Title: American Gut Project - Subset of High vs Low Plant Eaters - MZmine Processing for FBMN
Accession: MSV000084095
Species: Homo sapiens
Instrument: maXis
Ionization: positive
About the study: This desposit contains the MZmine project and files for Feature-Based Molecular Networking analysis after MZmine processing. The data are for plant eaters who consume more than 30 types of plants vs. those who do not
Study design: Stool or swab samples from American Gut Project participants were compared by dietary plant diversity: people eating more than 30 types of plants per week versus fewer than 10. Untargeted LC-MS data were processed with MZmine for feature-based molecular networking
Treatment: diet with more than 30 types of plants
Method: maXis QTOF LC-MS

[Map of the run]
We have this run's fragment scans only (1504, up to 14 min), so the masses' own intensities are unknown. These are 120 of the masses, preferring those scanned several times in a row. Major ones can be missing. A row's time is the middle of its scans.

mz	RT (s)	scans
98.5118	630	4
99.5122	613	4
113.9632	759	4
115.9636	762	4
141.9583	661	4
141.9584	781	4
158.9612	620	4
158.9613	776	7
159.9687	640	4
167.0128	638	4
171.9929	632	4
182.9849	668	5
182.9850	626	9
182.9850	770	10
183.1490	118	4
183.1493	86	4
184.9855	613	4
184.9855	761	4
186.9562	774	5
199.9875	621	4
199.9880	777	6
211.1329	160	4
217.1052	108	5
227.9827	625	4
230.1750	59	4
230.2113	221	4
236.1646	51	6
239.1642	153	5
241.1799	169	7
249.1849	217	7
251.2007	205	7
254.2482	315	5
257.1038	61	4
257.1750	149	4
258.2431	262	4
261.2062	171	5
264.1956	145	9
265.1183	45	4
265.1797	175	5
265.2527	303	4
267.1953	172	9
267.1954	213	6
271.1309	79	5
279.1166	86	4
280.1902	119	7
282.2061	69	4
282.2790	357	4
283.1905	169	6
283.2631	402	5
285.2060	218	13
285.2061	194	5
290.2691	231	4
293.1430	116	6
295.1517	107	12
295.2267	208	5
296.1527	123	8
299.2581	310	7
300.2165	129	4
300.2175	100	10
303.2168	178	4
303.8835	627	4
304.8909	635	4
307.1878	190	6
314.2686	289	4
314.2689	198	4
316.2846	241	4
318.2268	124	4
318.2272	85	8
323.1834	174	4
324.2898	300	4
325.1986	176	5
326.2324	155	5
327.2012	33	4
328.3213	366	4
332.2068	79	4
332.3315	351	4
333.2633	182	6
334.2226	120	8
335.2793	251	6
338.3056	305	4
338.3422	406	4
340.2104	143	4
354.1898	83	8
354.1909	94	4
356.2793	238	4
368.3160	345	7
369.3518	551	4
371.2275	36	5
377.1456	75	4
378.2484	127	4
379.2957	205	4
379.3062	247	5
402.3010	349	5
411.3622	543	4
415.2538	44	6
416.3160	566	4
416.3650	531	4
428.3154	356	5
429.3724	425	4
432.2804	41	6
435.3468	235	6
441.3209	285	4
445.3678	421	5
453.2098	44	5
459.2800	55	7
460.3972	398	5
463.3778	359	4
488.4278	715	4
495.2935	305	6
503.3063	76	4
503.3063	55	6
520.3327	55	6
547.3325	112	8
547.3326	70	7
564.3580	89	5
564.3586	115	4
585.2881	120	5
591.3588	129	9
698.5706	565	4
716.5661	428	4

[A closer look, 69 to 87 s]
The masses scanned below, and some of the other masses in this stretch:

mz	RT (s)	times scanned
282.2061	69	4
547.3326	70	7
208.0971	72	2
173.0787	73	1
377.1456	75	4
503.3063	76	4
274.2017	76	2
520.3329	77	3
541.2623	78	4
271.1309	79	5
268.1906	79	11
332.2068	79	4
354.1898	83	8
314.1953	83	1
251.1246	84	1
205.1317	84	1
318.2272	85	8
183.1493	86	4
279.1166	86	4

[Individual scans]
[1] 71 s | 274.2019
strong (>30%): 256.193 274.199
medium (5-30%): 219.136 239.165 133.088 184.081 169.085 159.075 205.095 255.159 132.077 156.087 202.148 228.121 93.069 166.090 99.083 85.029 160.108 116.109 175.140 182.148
Precursor loses H2O + NH3 to 239.165. Fragments with one fitting formula: 85.029 C4H5O2+.

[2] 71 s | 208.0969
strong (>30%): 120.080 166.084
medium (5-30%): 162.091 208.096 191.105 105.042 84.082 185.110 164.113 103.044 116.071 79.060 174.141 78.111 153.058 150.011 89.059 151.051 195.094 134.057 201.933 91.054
Ion C11H14NO3+, likely [M+H]+ of C11H13NO3; structure open. Estimated probability 0.94. Class: Carboxylic acids and derivatives.
Peak formulas, by exact mass:
- m/z 208.096 C11H14NO3+ (precursor)
- m/z 162.091 C10H12NO+ loss of CH2O2
- m/z 120.080 C8H10N+ loss of C3H4O3
- m/z 91.054 C7H7+
Possible structures for C11H13NO3 [M+H]+ (probability):
- 0.26 N-acetylphenylalanine, CC(=O)NC(Cc1ccccc1)C(=O)O
- 0.74 something else

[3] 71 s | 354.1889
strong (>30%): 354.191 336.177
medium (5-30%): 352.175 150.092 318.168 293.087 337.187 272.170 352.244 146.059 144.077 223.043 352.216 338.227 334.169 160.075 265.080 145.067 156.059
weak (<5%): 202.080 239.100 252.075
Precursor loses H2O to 336.177, 2 H2O to 318.168.

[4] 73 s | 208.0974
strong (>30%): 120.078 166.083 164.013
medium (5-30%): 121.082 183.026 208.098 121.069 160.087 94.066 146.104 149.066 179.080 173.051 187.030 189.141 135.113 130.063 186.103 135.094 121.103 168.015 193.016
Tentative composition C11H14NO3+. Some main peaks are unassigned, so the spectrum may be mixed.

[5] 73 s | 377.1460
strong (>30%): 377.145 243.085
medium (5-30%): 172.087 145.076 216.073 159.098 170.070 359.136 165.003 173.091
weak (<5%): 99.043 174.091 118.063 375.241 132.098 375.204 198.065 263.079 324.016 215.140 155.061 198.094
[M+H]+ of C17H20N4O6, probably Riboflavin, Cc1cc2nc3c(=O)[nH]c(=O)nc-3n(CC(O)C(O)C(O)CO)c2cc1C. Estimated probability 0.78.
Peak formulas, by exact mass:
- m/z 377.145 C17H21N4O6+ (precursor)
- m/z 243.085 C11H15O6+
- m/z 216.073 C8H12N2O5+•
- m/z 198.065 C11H8N3O+
- m/z 172.087 C10H10N3+
- m/z 170.070 C10H8N3+
- m/z 155.061 C10H7N2+
- m/z 145.076 C9H9N2+
- m/z 99.043 C5H7O2+
Possible structures for C17H20N4O6 [M+H]+ (probability):
- 0.78 Riboflavin, Cc1cc2nc3c(=O)[nH]c(=O)nc-3n(CC(O)C(O)C(O)CO)c2cc1C
- 0.05 Cc1cc2nc3[nH]c(=O)n(CC(O)C(O)C(O)CO)c(=O)c3nc2cc1C
- 0.04 Cc1cccc2c1nc1c(=O)n(C)c(=O)nc-1n2CC(O)C(O)C(O)CO
- 0.03 Cc1ccc2c(nc3c(=O)[nH]c(=O)nc-3n2CC(O)C(O)C(O)CO)c1C
- 0.03 Cc1cc2nc(-c3nnco3)c(=O)n(CC(O)C(O)C(O)CO)c2cc1C
- 0.07 something else

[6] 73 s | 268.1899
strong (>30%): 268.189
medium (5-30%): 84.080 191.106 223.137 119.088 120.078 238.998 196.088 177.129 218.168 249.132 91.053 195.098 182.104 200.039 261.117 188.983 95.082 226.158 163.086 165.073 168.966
Tentative composition C15H26NO3+.

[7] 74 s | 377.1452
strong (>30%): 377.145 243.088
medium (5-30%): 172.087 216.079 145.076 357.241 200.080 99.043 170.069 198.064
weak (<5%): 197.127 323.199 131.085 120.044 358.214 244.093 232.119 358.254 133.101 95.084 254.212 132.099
[M+H]+ of C17H20N4O6; best candidate, uncertain: Riboflavin, Cc1cc2nc3c(=O)[nH]c(=O)nc-3n(CC(O)C(O)C(O)CO)c2cc1C. Estimated probability 0.58. Class: Pteridines and derivatives.
Peak formulas, by exact mass:
- m/z 377.145 C17H21N4O6+ (precursor)
- m/z 172.087 C10H10N3+
- m/z 145.076 C9H9N2+
- m/z 133.101 C10H13+
- m/z 131.085 C10H11+
- m/z 120.044 C7H6NO+
Possible structures for C17H20N4O6 [M+H]+ (probability):
- 0.58 Riboflavin, Cc1cc2nc3c(=O)[nH]c(=O)nc-3n(CC(O)C(O)C(O)CO)c2cc1C
- 0.10 Cc1ccc2c(nc3c(=O)[nH]c(=O)nc-3n2CC(O)C(O)C(O)CO)c1C
- 0.04 Cc1cc2nc3[nH]c(=O)n(CC(O)C(O)C(O)CO)c(=O)c3nc2cc1C
- 0.28 something else

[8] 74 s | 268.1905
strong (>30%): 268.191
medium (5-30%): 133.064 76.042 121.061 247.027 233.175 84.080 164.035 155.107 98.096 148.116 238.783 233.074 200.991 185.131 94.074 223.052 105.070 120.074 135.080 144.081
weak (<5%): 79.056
Ion C15H26NO3+, likely [M+H]+ of C15H25NO3; structure open.

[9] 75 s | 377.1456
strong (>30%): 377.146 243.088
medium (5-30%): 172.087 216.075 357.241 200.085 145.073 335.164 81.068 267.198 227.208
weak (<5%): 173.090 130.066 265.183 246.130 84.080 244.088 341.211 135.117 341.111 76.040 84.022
[M+H]+ of C17H20N4O6; best candidate, uncertain: Riboflavin, Cc1cc2nc3c(=O)[nH]c(=O)nc-3n(CC(O)C(O)C(O)CO)c2cc1C. Estimated probability 0.58. Class: Pteridines and derivatives.
Peak formulas, by exact mass:
- m/z 377.146 C17H21N4O6+ (precursor)
- m/z 243.088 C14H13NO3+•
- m/z 216.075 C11H10N3O2+
- m/z 172.087 C10H10N3+
- m/z 135.117 C10H15+
- m/z 84.080 C5H10N+
- m/z 76.040 C2H6NO2+
Possible structures for C17H20N4O6 [M+H]+ (probability):
- 0.58 Riboflavin, Cc1cc2nc3c(=O)[nH]c(=O)nc-3n(CC(O)C(O)C(O)CO)c2cc1C
- 0.09 Cc1ccc2c(nc3c(=O)[nH]c(=O)nc-3n2CC(O)C(O)C(O)CO)c1C
- 0.04 Cc1cc2nc3[nH]c(=O)n(CC(O)C(O)C(O)CO)c(=O)c3nc2cc1C
- 0.29 something else

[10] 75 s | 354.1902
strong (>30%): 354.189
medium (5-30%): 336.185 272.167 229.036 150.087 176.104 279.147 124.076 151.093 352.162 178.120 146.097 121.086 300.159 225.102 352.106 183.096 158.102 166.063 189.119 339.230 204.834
Precursor loses 3 H2O to 300.159. Fragments with one fitting formula: 146.097 C10H12N+, 121.086 C5H13O3+.

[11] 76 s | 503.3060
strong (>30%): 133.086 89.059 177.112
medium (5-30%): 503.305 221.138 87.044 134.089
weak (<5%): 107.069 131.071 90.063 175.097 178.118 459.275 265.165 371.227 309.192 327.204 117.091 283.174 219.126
Level 2: undecaethylene glycol | C22H46O12 | [M+H]+ | OCCOCCOCCOCCOCCOCCOCCOCCOCCOCCOCCO. (Organic oxygen compounds / Organooxygen compounds).
Peak formulas, by exact mass:
- m/z 503.305 C22H47O12+ (precursor)
- m/z 283.174 C12H27O7+
- m/z 265.165 C12H25O6+
- m/z 221.138 C10H21O5+
- m/z 177.112 C8H17O4+
- m/z 133.086 C6H13O3+
- m/z 131.071 C6H11O3+
- m/z 117.091 C6H13O2+
- m/z 107.069 C4H11O3+
- m/z 89.059 C4H9O2+
- m/z 87.044 C4H7O2+

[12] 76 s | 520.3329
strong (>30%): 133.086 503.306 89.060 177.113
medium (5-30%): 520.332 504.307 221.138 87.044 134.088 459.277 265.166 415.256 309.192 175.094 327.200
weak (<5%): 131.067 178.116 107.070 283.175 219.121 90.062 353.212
Elutes with scan 11, and together they fit one molecule, C22H46O12, as [M+H]+ there and [M+NH4]+ here. C22H46O12, [M+NH4]+: undecaethylene glycol or an isomer (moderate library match). OCCOCCOCCOCCOCCOCCOCCOCCOCCOCCOCCO. Belongs to Organic oxygen compounds > Organooxygen compounds.
Peak formulas, by exact mass:
- m/z 520.332 C22H50NO12+ (precursor)
- m/z 503.306 C22H47O12+ loss of NH3
- m/z 221.138 C10H21O5+
- m/z 133.086 C6H13O3+
- m/z 89.060 C4H9O2+
- m/z 87.044 C4H7O2+

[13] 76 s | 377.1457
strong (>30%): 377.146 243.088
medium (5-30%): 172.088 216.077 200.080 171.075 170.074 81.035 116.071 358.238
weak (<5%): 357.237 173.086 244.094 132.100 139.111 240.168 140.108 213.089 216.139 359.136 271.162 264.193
[M+H]+ of C17H20N4O6; best candidate, uncertain: Riboflavin, Cc1cc2nc3c(=O)[nH]c(=O)nc-3n(CC(O)C(O)C(O)CO)c2cc1C. Estimated probability 0.58. Class: Pteridines and derivatives.
Peak formulas, by exact mass:
- m/z 377.146 C17H21N4O6+ (precursor)
- m/z 216.077 C11H10N3O2+
- m/z 172.088 C12H12O+•
- m/z 139.111 C9H15O+
- m/z 116.071 C5H10NO2+
Possible structures for C17H20N4O6 [M+H]+ (probability):
- 0.58 Riboflavin, Cc1cc2nc3c(=O)[nH]c(=O)nc-3n(CC(O)C(O)C(O)CO)c2cc1C
- 0.08 Cc1ccc2c(nc3c(=O)[nH]c(=O)nc-3n2CC(O)C(O)C(O)CO)c1C
- 0.03 Cc1ccc2nc3c(=O)[nH]c(=O)nc-3n(CC(O)C(O)C(O)CO)c2c1C
- 0.31 something else

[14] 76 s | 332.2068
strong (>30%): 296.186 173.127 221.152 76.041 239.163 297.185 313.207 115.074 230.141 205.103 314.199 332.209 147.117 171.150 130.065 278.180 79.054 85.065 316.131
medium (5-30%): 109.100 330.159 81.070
Tentative composition C16H30NO6+.

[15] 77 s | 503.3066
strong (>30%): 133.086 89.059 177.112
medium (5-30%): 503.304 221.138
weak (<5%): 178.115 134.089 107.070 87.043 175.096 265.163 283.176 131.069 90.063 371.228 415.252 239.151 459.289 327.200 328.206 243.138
Putatively undecaethylene glycol (C22H46O12, [M+H]+): OCCOCCOCCOCCOCCOCCOCCOCCOCCOCCOCCO. (Organooxygen compounds).
Peak formulas, by exact mass:
- m/z 503.304 C22H47O12+ (precursor)
- m/z 327.200 C14H31O8+
- m/z 283.176 C12H27O7+
- m/z 265.163 C12H25O6+
- m/z 221.138 C10H21O5+
- m/z 177.112 C8H17O4+
- m/z 175.096 C8H15O4+
- m/z 133.086 C6H13O3+
- m/z 131.069 C6H11O3+
- m/z 107.070 C4H11O3+
- m/z 89.059 C4H9O2+
- m/z 87.043 C4H7O2+

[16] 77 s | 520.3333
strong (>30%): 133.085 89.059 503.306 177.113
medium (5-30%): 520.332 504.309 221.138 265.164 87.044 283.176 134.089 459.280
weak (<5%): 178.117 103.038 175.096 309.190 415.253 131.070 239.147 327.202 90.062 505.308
Elutes with scan 11, and together they fit one molecule, C22H46O12, as [M+H]+ there and [M+NH4]+ here. Formula C22H46O12, ion [M+NH4]+. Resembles undecaethylene glycol (OCCOCCOCCOCCOCCOCCOCCOCCOCCOCCOCCO) but not peak for peak; possibly an isomer. Belongs to Organooxygen compounds.
Peak formulas, by exact mass:
- m/z 520.332 C22H50NO12+ (precursor)
- m/z 503.306 C22H47O12+ loss of NH3
- m/z 221.138 C10H21O5+
- m/z 175.096 C8H15O4+
- m/z 133.085 C6H13O3+
- m/z 131.070 C6H11O3+
- m/z 89.059 C4H9O2+
- m/z 87.044 C4H7O2+

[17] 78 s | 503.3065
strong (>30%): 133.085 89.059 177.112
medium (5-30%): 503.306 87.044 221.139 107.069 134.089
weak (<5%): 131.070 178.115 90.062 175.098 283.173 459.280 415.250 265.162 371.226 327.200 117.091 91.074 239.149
C22H46O12, seen as [M+H]+. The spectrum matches undecaethylene glycol, OCCOCCOCCOCCOCCOCCOCCOCCOCCOCCOCCO (MSI level 2). (Organooxygen compounds).
Peak formulas, by exact mass:
- m/z 503.306 C22H47O12+ (precursor)
- m/z 327.200 C14H31O8+
- m/z 283.173 C12H27O7+
- m/z 239.149 C10H23O6+
- m/z 177.112 C8H17O4+
- m/z 133.085 C6H13O3+
- m/z 131.070 C6H11O3+
- m/z 117.091 C6H13O2+
- m/z 107.069 C4H11O3+
- m/z 89.059 C4H9O2+
- m/z 87.044 C4H7O2+

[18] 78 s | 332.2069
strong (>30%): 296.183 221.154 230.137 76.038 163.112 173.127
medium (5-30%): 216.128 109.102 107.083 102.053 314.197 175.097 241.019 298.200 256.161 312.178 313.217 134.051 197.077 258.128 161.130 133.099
Precursor loses H2O to 314.197.

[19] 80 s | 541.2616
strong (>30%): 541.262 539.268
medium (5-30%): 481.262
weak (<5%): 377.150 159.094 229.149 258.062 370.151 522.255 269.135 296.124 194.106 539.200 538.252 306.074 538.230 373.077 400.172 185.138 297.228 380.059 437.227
Appears at about the same time as scan 11, and the two masses fit one molecule, C22H46O12, as [M+H]+ there and [M+K]+ here. The ion is then C22H46KO12+.

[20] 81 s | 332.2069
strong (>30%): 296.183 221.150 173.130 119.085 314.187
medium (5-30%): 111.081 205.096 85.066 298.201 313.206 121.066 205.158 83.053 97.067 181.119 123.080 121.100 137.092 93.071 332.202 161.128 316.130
Fragments with one fitting formula: 119.085 C9H11+, 111.081 C7H11O+.

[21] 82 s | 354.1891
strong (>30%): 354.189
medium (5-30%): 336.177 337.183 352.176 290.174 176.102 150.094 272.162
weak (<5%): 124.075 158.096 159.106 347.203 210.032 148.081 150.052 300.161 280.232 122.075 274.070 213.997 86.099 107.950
Tentative composition C18H28NO6+. A better scan would help confirm this.

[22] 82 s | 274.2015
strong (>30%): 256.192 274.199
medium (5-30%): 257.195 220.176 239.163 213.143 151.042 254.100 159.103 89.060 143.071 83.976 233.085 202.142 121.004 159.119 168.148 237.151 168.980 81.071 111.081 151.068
Tentative composition C14H28NO4+.

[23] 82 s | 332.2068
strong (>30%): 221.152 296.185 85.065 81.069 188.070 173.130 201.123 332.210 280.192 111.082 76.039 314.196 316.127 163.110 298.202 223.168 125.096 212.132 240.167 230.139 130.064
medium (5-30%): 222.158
Precursor loses H2O to 314.196, 2 H2O to 296.185. Fragments with one fitting formula: 130.064 C9H8N+, 125.096 C8H13O+, 85.065 C5H9O+, 81.069 C6H9+, 76.039 C2H6NO2+.

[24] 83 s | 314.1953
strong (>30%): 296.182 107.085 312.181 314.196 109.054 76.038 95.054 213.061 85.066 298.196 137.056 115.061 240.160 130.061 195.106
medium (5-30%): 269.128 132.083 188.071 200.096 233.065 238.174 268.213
Fragments with one fitting formula: 107.085 C8H11+.

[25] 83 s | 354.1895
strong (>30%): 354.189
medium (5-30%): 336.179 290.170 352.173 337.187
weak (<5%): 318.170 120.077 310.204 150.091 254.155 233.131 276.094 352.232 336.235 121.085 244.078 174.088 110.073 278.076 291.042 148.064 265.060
Tentative composition C18H28NO6+. A better scan would help confirm this. Estimated probability 0.77.
Peak formulas, by exact mass:
- m/z 354.189 C18H28NO6+ (precursor)
- m/z 337.187 C18H27NO5+•
- m/z 336.179 C18H26NO5+ loss of H2O
- m/z 318.170 C18H24NO4+ loss of 2 H2O
- m/z 150.091 C9H12NO+
- m/z 121.085 C5H13O3+

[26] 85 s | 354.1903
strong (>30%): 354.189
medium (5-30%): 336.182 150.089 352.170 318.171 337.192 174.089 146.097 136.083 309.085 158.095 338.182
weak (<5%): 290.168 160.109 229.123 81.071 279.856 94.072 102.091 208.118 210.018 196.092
Tentative composition C18H28NO6+.

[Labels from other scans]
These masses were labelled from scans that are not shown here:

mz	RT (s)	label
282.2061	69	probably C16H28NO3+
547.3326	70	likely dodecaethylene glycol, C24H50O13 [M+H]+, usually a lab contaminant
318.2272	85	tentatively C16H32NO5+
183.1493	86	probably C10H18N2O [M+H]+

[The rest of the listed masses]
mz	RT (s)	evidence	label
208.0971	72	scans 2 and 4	probably C11H13NO3 [M+H]+
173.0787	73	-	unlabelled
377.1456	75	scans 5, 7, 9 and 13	likely Riboflavin, C17H20N4O6 [M+H]+
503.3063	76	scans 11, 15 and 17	putatively undecaethylene glycol, C22H46O12 [M+H]+, usually a lab contaminant
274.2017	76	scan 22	tentatively C14H28NO4+
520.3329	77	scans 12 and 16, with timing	probably [M+NH4]+ of the molecule that gives 503.3063 (putatively undecaethylene glycol), usually a lab contaminant
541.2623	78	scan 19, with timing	probably [M+K]+ of the molecule that gives 503.3063 (putatively undecaethylene glycol), usually a lab contaminant
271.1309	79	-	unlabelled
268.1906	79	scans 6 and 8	probably C15H25NO3 [M+H]+
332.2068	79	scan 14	tentatively C16H30NO6+
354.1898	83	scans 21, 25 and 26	tentatively C18H28NO6+
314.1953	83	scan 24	unlabelled
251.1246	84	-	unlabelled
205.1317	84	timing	probably [M+Na]+ of the molecule that gives 183.1493 (C10H18N2O)
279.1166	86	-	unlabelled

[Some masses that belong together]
- At 76 s, 3 masses probably come from one molecule, putatively undecaethylene glycol (C22H46O12), usually a lab contaminant: 503.3063 [M+H]+, 520.3329 [M+NH4]+ and 541.2623 [M+K]+.
- At 86 s, 2 masses probably come from one molecule, C10H18N2O: 183.1493 [M+H]+ and 205.1317 [M+Na]+.